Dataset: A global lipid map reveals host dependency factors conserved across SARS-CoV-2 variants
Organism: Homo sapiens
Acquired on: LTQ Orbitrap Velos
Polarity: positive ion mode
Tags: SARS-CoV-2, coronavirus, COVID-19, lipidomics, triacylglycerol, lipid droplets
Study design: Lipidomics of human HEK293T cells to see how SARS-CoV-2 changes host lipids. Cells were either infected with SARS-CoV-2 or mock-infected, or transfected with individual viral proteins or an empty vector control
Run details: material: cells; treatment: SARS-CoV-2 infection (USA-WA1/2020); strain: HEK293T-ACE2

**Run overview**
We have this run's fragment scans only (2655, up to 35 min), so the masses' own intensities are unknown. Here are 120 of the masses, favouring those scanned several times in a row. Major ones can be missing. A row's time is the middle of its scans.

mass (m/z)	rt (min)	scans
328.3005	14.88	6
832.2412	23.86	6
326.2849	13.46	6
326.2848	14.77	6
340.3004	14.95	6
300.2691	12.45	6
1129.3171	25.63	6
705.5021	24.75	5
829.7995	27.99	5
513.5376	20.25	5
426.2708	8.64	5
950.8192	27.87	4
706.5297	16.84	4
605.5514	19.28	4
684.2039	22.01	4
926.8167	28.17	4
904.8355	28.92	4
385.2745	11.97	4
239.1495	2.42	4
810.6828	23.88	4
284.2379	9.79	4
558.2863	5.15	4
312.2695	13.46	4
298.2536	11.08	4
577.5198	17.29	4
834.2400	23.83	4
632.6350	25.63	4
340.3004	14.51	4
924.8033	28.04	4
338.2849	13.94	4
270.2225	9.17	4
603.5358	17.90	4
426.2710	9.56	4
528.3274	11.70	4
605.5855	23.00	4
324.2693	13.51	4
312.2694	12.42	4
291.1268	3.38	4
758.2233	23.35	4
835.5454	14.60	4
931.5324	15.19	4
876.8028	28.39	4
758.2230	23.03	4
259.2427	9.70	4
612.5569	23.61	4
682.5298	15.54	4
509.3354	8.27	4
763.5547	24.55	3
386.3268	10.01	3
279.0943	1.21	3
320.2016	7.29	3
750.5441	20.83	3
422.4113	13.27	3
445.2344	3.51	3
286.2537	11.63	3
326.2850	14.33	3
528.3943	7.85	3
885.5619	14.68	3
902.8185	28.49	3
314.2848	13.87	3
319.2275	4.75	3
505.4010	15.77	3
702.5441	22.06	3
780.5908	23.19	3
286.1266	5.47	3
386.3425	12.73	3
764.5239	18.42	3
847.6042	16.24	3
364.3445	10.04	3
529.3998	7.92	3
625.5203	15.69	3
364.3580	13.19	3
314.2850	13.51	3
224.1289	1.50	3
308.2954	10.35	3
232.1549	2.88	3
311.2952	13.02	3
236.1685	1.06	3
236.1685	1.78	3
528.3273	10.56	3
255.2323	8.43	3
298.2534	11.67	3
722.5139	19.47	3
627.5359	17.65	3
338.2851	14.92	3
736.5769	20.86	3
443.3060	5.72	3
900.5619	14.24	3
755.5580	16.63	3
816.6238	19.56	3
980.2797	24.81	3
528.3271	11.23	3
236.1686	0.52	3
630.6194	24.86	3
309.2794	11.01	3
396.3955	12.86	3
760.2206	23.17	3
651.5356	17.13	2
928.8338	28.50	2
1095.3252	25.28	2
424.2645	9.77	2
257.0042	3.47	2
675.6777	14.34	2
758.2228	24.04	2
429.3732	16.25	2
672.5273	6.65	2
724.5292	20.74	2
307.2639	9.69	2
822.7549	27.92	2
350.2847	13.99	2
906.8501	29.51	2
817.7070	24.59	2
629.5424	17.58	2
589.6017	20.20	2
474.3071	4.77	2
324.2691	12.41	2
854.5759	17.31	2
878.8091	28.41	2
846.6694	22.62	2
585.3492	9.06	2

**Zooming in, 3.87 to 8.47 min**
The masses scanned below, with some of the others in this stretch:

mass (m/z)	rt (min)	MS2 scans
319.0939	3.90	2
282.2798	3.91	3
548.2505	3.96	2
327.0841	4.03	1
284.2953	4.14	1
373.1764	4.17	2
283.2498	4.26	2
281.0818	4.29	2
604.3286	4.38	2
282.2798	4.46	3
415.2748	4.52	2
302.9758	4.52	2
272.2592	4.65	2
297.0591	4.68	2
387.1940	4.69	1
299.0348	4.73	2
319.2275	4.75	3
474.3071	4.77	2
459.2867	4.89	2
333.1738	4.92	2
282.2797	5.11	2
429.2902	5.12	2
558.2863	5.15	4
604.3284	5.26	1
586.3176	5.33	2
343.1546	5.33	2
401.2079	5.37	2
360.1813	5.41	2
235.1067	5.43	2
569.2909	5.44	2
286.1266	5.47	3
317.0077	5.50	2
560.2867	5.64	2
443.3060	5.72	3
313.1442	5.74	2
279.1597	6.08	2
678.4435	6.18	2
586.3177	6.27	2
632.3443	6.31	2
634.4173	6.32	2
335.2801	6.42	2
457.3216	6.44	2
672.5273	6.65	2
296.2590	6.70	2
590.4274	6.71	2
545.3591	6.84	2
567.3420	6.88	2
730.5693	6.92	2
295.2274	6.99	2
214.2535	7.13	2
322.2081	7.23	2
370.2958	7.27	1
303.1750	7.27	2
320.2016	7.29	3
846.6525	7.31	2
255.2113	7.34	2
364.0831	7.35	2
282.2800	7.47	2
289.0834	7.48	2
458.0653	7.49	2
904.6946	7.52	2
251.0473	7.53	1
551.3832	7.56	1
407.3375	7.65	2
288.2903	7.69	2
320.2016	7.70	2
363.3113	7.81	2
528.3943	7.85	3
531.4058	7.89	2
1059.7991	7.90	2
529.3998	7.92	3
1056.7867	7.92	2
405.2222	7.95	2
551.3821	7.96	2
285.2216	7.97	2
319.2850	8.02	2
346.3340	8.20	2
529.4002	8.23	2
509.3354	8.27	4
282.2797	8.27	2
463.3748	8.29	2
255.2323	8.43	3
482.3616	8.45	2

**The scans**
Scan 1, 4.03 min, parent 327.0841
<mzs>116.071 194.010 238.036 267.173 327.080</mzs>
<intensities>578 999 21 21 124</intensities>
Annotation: Ranked ion formulas (unconfirmed): C14H19N2O3S2+, score 0.62. The first would be C14H18N2O3S2 as [M+H]+. Under C14H19N2O3S2+: assigned product ions: 194.010 C9H8NS2+, 116.071 C5H10NO2+.

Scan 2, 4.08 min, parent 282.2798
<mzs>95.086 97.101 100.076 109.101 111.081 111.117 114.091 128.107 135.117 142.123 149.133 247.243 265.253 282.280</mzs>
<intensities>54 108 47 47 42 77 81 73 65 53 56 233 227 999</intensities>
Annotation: Lipid FA 18:1 amide (C18H35NO, [M+H]+), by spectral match.
Peak formulas, by exact mass:
  m/z 282.280 C18H36NO+ (precursor)
  m/z 265.253 C18H33O+ (NH3 lost)
  m/z 247.243 C18H31+ (H2O + NH3 lost)
  m/z 149.133 C11H17+
  m/z 142.123 C8H16NO+
  m/z 135.117 C10H15+
  m/z 128.107 C7H14NO+
  m/z 114.091 C6H12NO+
  m/z 111.117 C8H15+
  m/z 111.081 C7H11O+
  m/z 109.101 C8H13+
  m/z 100.076 C5H10NO+
  m/z 97.101 C7H13+
  m/z 95.086 C7H11+

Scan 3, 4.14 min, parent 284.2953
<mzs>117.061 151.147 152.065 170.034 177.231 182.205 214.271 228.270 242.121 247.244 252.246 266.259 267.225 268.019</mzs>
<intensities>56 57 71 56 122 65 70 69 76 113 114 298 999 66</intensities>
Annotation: Best ion formula, uncertain: C18H38NO+. Much of the strong signal is not assigned to this ion.

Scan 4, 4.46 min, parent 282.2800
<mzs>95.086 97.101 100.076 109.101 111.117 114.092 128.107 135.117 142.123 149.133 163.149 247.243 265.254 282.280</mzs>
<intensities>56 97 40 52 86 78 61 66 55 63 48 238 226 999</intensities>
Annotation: [M+H]+ of FA 18:1 amide, C18H35NO; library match, given at the level the spectrum supports.
Peak formulas, by exact mass:
  m/z 282.280 C18H36NO+ (precursor)
  m/z 265.254 C18H33O+ (NH3 lost)
  m/z 247.243 C18H31+ (H2O + NH3 lost)
  m/z 149.133 C11H17+
  m/z 142.123 C8H16NO+
  m/z 135.117 C10H15+
  m/z 128.107 C7H14NO+
  m/z 114.092 C6H12NO+
  m/z 111.117 C8H15+
  m/z 109.101 C8H13+
  m/z 100.076 C5H10NO+
  m/z 97.101 C7H13+
  m/z 95.086 C7H11+

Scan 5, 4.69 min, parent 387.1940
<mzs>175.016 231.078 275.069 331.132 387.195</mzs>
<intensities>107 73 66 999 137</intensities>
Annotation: Mass differences fit C4H8 to 331.132. Ranked ion formulas (unconfirmed): C19H32O6P+, score 0.55. Under C19H32O6P+: assigned ions: 331.132 C15H24O6P+, 275.069 C11H16O6P+, 231.078 C10H16O4P+, 175.016 C6H8O4P+.

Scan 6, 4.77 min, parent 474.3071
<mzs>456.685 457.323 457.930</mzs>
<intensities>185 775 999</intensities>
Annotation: The ion is C24H44NO8+. This scan alone may not settle the call. Much of the strong signal is not assigned to this ion.

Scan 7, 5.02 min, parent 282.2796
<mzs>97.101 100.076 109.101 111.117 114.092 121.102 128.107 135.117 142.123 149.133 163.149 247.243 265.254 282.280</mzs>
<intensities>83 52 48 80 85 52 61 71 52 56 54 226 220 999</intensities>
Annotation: Lipid FA 18:1 amide (C18H35NO, [M+H]+), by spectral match.
Peak formulas, by exact mass:
  m/z 282.280 C18H36NO+ (precursor)
  m/z 265.254 C18H33O+ (NH3 lost)
  m/z 247.243 C18H31+ (H2O + NH3 lost)
  m/z 149.133 C11H17+
  m/z 142.123 C8H16NO+
  m/z 135.117 C10H15+
  m/z 128.107 C7H14NO+
  m/z 121.102 C9H13+
  m/z 114.092 C6H12NO+
  m/z 111.117 C8H15+
  m/z 109.101 C8H13+
  m/z 100.076 C5H10NO+
  m/z 97.101 C7H13+

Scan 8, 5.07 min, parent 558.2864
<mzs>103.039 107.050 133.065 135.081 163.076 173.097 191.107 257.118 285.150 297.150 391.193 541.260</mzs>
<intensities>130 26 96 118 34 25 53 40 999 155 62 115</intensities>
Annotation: Ion C34H40NO6+, likely [M+NH4]+ of C34H36O6; structure open.
Peak formulas, by exact mass:
  m/z 541.260 C34H37O6+ (NH3 lost)
  m/z 297.150 C19H21O3+
  m/z 285.150 C18H21O3+
  m/z 191.107 C12H15O2+
  m/z 135.081 C9H11O+
  m/z 133.065 C9H9O+
  m/z 103.039 C4H7O3+

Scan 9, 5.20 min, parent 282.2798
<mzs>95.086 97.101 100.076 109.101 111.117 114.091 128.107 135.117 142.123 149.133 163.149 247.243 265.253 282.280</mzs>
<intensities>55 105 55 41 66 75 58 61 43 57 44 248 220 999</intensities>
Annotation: FA 18:1 amide, C18H35NO, [M+H]+ (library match).
Peak formulas, by exact mass:
  m/z 282.280 C18H36NO+ (precursor)
  m/z 265.253 C18H33O+ (NH3 lost)
  m/z 247.243 C18H31+ (H2O + NH3 lost)
  m/z 149.133 C11H17+
  m/z 142.123 C8H16NO+
  m/z 135.117 C10H15+
  m/z 128.107 C7H14NO+
  m/z 114.091 C6H12NO+
  m/z 111.117 C8H15+
  m/z 109.101 C8H13+
  m/z 100.076 C5H10NO+
  m/z 97.101 C7H13+
  m/z 95.086 C7H11+

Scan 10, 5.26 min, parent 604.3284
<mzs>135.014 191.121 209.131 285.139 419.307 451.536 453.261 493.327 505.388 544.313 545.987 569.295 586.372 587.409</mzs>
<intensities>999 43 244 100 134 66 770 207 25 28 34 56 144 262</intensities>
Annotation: The ion is C36H46NO7+. This scan alone may not settle the call. Much of the strong signal is not assigned to this ion.

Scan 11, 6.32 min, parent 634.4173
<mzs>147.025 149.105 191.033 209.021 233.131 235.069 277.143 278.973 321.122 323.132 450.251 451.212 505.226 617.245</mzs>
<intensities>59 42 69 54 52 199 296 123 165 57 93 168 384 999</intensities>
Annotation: The ion is C32H60NO11+. This scan alone may not settle the call. Much of the strong signal is not assigned to this ion.

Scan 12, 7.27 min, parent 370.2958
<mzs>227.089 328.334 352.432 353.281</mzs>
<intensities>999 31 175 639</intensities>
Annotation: Best ion formula, uncertain: C21H40NO4+. Much of the strong signal is not assigned to this ion.

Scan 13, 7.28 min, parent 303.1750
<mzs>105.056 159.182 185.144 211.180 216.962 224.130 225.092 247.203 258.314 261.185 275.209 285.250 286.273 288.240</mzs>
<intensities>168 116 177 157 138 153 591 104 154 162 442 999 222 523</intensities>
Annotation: Best ion formula, uncertain: C22H23O+. This ion alone may not settle the call. Much of the strong signal is not assigned to this ion.

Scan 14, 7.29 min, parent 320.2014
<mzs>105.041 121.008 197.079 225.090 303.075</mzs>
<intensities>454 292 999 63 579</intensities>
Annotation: The ion is C22H26NO+. This scan alone may not settle the call. Much of the strong signal is not assigned to this ion.

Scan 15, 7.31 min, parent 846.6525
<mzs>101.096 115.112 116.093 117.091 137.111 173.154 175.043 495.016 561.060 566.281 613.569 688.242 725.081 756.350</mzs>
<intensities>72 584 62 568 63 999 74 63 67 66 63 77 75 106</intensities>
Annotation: By mass alone: 173.154 C10H21O2+, 117.091 C6H13O2+, 115.112 C7H15O+.

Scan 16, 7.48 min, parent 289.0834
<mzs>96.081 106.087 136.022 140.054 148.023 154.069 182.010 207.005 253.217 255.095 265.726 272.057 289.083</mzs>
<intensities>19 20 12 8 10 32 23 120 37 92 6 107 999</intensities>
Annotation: Best ion formula, uncertain: C15H17N2S2+.
Peak formulas, by exact mass:
  m/z 289.083 C15H17N2S2+ (precursor)
  m/z 272.057 C15H14NS2+ (NH3 lost)
  m/z 255.095 C15H15N2S+ (H2S lost)
  m/z 207.005 C9H7N2S2+ (C6H10 lost)
  m/z 182.010 C8H8NS2+
  m/z 154.069 C8H12NS+
  m/z 148.023 C8H6NS+
  m/z 140.054 C7H10NS+
  m/z 136.022 C7H6NS+
  m/z 96.081 C6H10N+

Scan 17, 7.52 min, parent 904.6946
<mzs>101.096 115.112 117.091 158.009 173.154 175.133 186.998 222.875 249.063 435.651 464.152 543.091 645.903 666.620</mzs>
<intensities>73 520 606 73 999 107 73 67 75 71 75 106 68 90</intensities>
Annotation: Best ion formula, uncertain: C46H98NO15+.
Chance of each structure for C46H94O15 [M+NH4]+:
  CCCCOCC(C)OCC(C)OCC(C)OCC(C)OCC(C)OCC(C)OCC(C)OCC(C)OCC(C)OCC(C)OCC(C)OCC(C)OCC(C)OCC(C)O, p=38%
  CCCCOC(C)COC(C)COC(C)COC(C)COC(C)COC(C)COC(C)COC(C)COC(C)COC(C)COC(C)COC(C)COC(C)COC(C)CO, p=11%
  something else, p=51%
Peak formulas, by exact mass:
  m/z 175.133 C9H19O3+
  m/z 173.154 C10H21O2+
  m/z 158.009 C5H4NO5+
  m/z 117.091 C6H13O2+
  m/z 115.112 C7H15O+
  m/z 101.096 C6H13O+

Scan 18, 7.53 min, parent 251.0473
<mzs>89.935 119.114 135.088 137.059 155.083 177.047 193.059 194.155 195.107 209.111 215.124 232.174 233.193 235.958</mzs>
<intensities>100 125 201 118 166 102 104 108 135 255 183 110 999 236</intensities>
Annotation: Mass differences fit C2H2O3 to 177.047.

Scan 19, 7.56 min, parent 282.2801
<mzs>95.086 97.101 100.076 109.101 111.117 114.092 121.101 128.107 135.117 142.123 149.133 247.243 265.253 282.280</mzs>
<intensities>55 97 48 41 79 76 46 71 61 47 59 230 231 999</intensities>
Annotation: A weak lead: FA 18:1 amide, C18H35NO, [M+H]+.
Peak formulas, by exact mass:
  m/z 282.280 C18H36NO+ (precursor)
  m/z 265.253 C18H33O+ (NH3 lost)
  m/z 247.243 C18H31+ (H2O + NH3 lost)
  m/z 149.133 C11H17+
  m/z 142.123 C8H16NO+
  m/z 135.117 C10H15+
  m/z 128.107 C7H14NO+
  m/z 121.101 C9H13+
  m/z 114.092 C6H12NO+
  m/z 111.117 C8H15+
  m/z 109.101 C8H13+
  m/z 100.076 C5H10NO+
  m/z 97.101 C7H13+
  m/z 95.086 C7H11+

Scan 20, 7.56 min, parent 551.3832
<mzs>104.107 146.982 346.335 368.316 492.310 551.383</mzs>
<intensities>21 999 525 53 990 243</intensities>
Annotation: Best ion formula, uncertain: C32H52N2NaO4+. This ion alone may not settle the call.
Peak formulas, by exact mass:
  m/z 551.383 C32H52N2NaO4+ (precursor)
  m/z 492.310 C29H43NNaO4+ (C3H9N lost)
  m/z 368.316 C22H42NO3+
  m/z 346.335 C23H42N2+•

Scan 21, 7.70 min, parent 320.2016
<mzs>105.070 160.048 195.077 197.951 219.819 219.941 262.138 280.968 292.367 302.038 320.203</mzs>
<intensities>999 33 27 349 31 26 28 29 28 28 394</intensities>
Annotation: Best ion formula, uncertain: C22H26NO+. This scan alone may not settle the call.
Peak formulas, by exact mass:
  m/z 320.203 C22H26NO+ (precursor)
  m/z 105.070 C8H9+

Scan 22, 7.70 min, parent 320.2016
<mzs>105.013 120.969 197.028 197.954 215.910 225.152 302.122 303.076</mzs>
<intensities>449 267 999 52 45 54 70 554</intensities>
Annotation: Best ion formula, uncertain: C22H26NO+. This scan alone may not settle the call. Much of the strong signal is not assigned to this ion.

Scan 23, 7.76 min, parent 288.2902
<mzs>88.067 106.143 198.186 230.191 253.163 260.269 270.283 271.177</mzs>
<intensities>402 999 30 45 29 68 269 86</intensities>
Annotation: Best ion formula, uncertain: C17H38NO2+. Much of the strong signal is not assigned to this ion.

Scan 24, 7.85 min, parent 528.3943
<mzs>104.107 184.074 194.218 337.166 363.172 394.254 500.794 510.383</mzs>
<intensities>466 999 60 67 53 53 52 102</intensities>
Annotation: Mass differences fit H2O to 510.383. By mass alone: 104.107 C5H14NO+. Often a marker: 104.107 (choline); isomers are possible.

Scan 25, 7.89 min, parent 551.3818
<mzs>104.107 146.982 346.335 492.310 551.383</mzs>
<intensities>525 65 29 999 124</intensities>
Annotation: Best ion formula, uncertain: C32H52N2NaO4+. This ion alone may not settle the call.
Peak formulas, by exact mass:
  m/z 551.383 C32H52N2NaO4+ (precursor)
  m/z 492.310 C29H43NNaO4+ (C3H9N lost)
  m/z 104.107 C5H14NO+

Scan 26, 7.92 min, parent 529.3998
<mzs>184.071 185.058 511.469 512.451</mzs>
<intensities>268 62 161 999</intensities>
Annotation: Best ion formula, uncertain: C32H53N2O4+. This scan alone may not settle the call. Much of the strong signal is not assigned to this ion.

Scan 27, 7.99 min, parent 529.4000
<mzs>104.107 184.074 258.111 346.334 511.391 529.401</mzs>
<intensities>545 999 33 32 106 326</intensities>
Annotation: Mass differences fit H2O to 511.391. Ranked ion formulas (unconfirmed): C32H53N2O4+, score 0.73. The first would be C32H52N2O4 as [M+H]+. Under C32H53N2O4+: fragment formulas: 511.391 C32H51N2O3+, 104.107 C5H14NO+.

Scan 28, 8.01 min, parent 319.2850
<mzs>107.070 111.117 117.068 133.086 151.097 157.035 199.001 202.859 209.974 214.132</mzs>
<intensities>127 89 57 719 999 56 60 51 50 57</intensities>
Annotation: Ion C18H39O4+, likely [M+H]+ of C18H38O4; structure open.
Peak formulas, by exact mass:
  m/z 151.097 C6H15O4+
  m/z 111.117 C8H15+
  m/z 107.070 C4H11O3+

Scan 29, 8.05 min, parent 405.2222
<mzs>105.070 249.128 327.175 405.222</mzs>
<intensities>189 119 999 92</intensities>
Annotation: Best ion formula, uncertain: C30H29O+.
Peak formulas, by exact mass:
  m/z 405.222 C30H29O+ (precursor)
  m/z 327.175 C24H23O+ (C6H6 lost)
  m/z 249.128 C18H17O+
  m/z 105.070 C8H9+

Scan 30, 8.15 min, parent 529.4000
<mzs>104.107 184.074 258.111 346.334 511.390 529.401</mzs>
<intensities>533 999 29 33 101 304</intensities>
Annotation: Mass differences fit H2O to 511.390. Ranked ion formulas (unconfirmed): C32H53N2O4+, score 0.83. The first would be C32H52N2O4 as [M+H]+. Under C32H53N2O4+: peaks explained: 511.390 C32H51N2O3+, 104.107 C5H14NO+.

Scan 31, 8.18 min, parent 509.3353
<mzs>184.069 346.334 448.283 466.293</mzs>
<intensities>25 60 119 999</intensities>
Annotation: Ranked ion formulas (unconfirmed): C24H50N2O7P+, score 0.08.

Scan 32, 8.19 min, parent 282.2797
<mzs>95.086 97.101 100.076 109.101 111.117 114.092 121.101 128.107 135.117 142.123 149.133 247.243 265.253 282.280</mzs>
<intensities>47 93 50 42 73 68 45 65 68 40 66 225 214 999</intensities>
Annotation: A weak lead: FA 18:1 amide, C18H35NO, [M+H]+.
Peak formulas, by exact mass:
  m/z 282.280 C18H36NO+ (precursor)
  m/z 265.253 C18H33O+ (NH3 lost)
  m/z 247.243 C18H31+ (H2O + NH3 lost)
  m/z 149.133 C11H17+
  m/z 142.123 C8H16NO+
  m/z 135.117 C10H15+
  m/z 128.107 C7H14NO+
  m/z 121.101 C9H13+
  m/z 114.092 C6H12NO+
  m/z 111.117 C8H15+
  m/z 109.101 C8H13+
  m/z 100.076 C5H10NO+
  m/z 97.101 C7H13+
  m/z 95.086 C7H11+

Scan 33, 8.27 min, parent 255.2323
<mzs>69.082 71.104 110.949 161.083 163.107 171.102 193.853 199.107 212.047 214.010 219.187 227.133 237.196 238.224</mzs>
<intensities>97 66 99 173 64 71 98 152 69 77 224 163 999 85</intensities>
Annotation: Best ion formula, uncertain: C16H31O2+. This scan alone may not settle the call. Much of the strong signal is not assigned to this ion.

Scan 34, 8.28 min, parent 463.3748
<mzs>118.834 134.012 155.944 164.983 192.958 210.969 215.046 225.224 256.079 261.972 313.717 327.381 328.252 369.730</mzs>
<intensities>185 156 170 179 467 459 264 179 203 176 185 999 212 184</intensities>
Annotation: Best ion formula, uncertain: C24H51N2O6+. This ion alone may not settle the call. Much of the strong signal is not assigned to this ion.

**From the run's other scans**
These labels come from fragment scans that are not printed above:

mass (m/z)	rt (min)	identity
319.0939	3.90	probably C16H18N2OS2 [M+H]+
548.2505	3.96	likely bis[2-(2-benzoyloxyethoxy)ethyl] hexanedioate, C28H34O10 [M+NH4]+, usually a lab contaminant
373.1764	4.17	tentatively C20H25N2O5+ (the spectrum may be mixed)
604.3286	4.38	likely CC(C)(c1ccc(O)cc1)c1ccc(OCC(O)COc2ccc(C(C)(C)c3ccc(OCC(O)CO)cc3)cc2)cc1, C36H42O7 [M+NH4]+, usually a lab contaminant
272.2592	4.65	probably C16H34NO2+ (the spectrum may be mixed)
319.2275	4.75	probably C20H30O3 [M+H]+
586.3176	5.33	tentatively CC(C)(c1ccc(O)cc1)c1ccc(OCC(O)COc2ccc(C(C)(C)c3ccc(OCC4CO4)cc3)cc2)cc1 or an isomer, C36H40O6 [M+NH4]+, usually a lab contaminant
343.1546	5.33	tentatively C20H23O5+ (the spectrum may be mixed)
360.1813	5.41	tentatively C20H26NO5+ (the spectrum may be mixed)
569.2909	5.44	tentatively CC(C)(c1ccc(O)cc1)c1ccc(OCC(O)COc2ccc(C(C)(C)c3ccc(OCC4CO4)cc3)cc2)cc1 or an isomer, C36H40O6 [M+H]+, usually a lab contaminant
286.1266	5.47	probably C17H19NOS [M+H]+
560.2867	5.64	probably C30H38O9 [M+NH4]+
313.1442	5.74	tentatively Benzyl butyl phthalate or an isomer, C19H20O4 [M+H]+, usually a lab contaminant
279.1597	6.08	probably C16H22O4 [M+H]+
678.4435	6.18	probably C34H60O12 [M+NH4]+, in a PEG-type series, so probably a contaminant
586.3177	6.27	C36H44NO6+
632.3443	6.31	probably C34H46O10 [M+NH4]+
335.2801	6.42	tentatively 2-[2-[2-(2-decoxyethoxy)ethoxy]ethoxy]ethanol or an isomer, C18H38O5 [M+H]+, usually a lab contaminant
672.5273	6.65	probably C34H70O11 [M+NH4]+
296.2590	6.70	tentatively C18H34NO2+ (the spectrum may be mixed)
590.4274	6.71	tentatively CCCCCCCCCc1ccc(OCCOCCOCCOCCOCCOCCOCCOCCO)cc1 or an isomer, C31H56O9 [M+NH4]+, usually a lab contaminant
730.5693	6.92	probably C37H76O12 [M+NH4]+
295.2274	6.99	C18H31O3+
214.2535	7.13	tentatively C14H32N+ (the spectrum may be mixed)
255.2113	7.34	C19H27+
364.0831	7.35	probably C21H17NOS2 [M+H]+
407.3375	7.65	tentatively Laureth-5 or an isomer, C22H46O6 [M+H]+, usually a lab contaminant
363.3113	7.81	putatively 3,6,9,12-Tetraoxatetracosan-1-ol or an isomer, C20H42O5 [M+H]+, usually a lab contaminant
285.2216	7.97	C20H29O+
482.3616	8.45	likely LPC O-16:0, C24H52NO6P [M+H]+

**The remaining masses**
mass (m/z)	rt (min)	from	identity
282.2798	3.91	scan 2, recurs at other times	putatively FA 18:1 amide, C18H35NO [M+H]+, usually a lab contaminant (perhaps background, or a peak's tail)
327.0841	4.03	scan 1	not assigned
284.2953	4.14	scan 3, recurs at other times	tentatively C18H38NO+ (the spectrum may be mixed) (perhaps background, or a peak's tail)
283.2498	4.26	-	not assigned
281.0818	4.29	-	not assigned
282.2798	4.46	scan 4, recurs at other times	putatively FA 18:1 amide, C18H35NO [M+H]+, usually a lab contaminant (perhaps background, or a peak's tail)
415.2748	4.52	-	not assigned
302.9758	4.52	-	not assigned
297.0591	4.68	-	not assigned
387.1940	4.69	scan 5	not assigned
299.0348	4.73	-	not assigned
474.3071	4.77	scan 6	probably C24H44NO8+ (the spectrum may be mixed)
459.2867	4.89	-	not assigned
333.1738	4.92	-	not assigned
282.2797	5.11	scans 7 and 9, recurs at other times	putatively FA 18:1 amide, C18H35NO [M+H]+, usually a lab contaminant (perhaps background, or a peak's tail)
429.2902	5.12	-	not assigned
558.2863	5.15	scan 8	probably C34H36O6 [M+NH4]+
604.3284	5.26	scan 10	probably C36H46NO7+ (the spectrum may be mixed)
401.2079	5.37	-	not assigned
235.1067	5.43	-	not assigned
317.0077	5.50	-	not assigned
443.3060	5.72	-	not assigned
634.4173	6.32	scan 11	probably C32H60NO11+ (the spectrum may be mixed), in a PEG-type series, so probably a contaminant
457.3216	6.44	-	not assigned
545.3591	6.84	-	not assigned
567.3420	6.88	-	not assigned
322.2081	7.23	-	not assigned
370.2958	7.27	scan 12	tentatively C21H40NO4+ (the spectrum may be mixed)
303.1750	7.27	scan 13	tentatively C22H23O+ (the spectrum may be mixed)
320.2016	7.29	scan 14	probably C22H26NO+ (the spectrum may be mixed)
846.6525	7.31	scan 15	not assigned
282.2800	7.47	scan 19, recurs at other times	tentatively FA 18:1 amide, C18H35NO [M+H]+, usually a lab contaminant (perhaps background, or a peak's tail)
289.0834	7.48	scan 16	tentatively C15H17N2S2+
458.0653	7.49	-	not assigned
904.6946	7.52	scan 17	tentatively C46H98NO15+
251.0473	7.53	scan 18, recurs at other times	not assigned (perhaps background, or a peak's tail)
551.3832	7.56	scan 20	tentatively C32H52N2NaO4+
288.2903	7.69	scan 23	tentatively C17H38NO2+ (the spectrum may be mixed)
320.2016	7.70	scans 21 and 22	tentatively C22H26NO+
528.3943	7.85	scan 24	not assigned
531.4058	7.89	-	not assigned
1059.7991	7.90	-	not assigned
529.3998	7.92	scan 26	tentatively C32H53N2O4+ (the spectrum may be mixed)
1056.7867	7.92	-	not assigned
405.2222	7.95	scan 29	tentatively C30H29O+
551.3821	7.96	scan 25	tentatively C32H52N2NaO4+
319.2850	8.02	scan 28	probably C18H38O4 [M+H]+
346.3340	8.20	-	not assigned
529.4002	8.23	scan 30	not assigned
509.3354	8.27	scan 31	not assigned
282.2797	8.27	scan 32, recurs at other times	tentatively FA 18:1 amide, C18H35NO [M+H]+, usually a lab contaminant (perhaps background, or a peak's tail)
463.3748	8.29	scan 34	tentatively C24H51N2O6+ (the spectrum may be mixed)
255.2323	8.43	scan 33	tentatively C16H31O2+ (the spectrum may be mixed)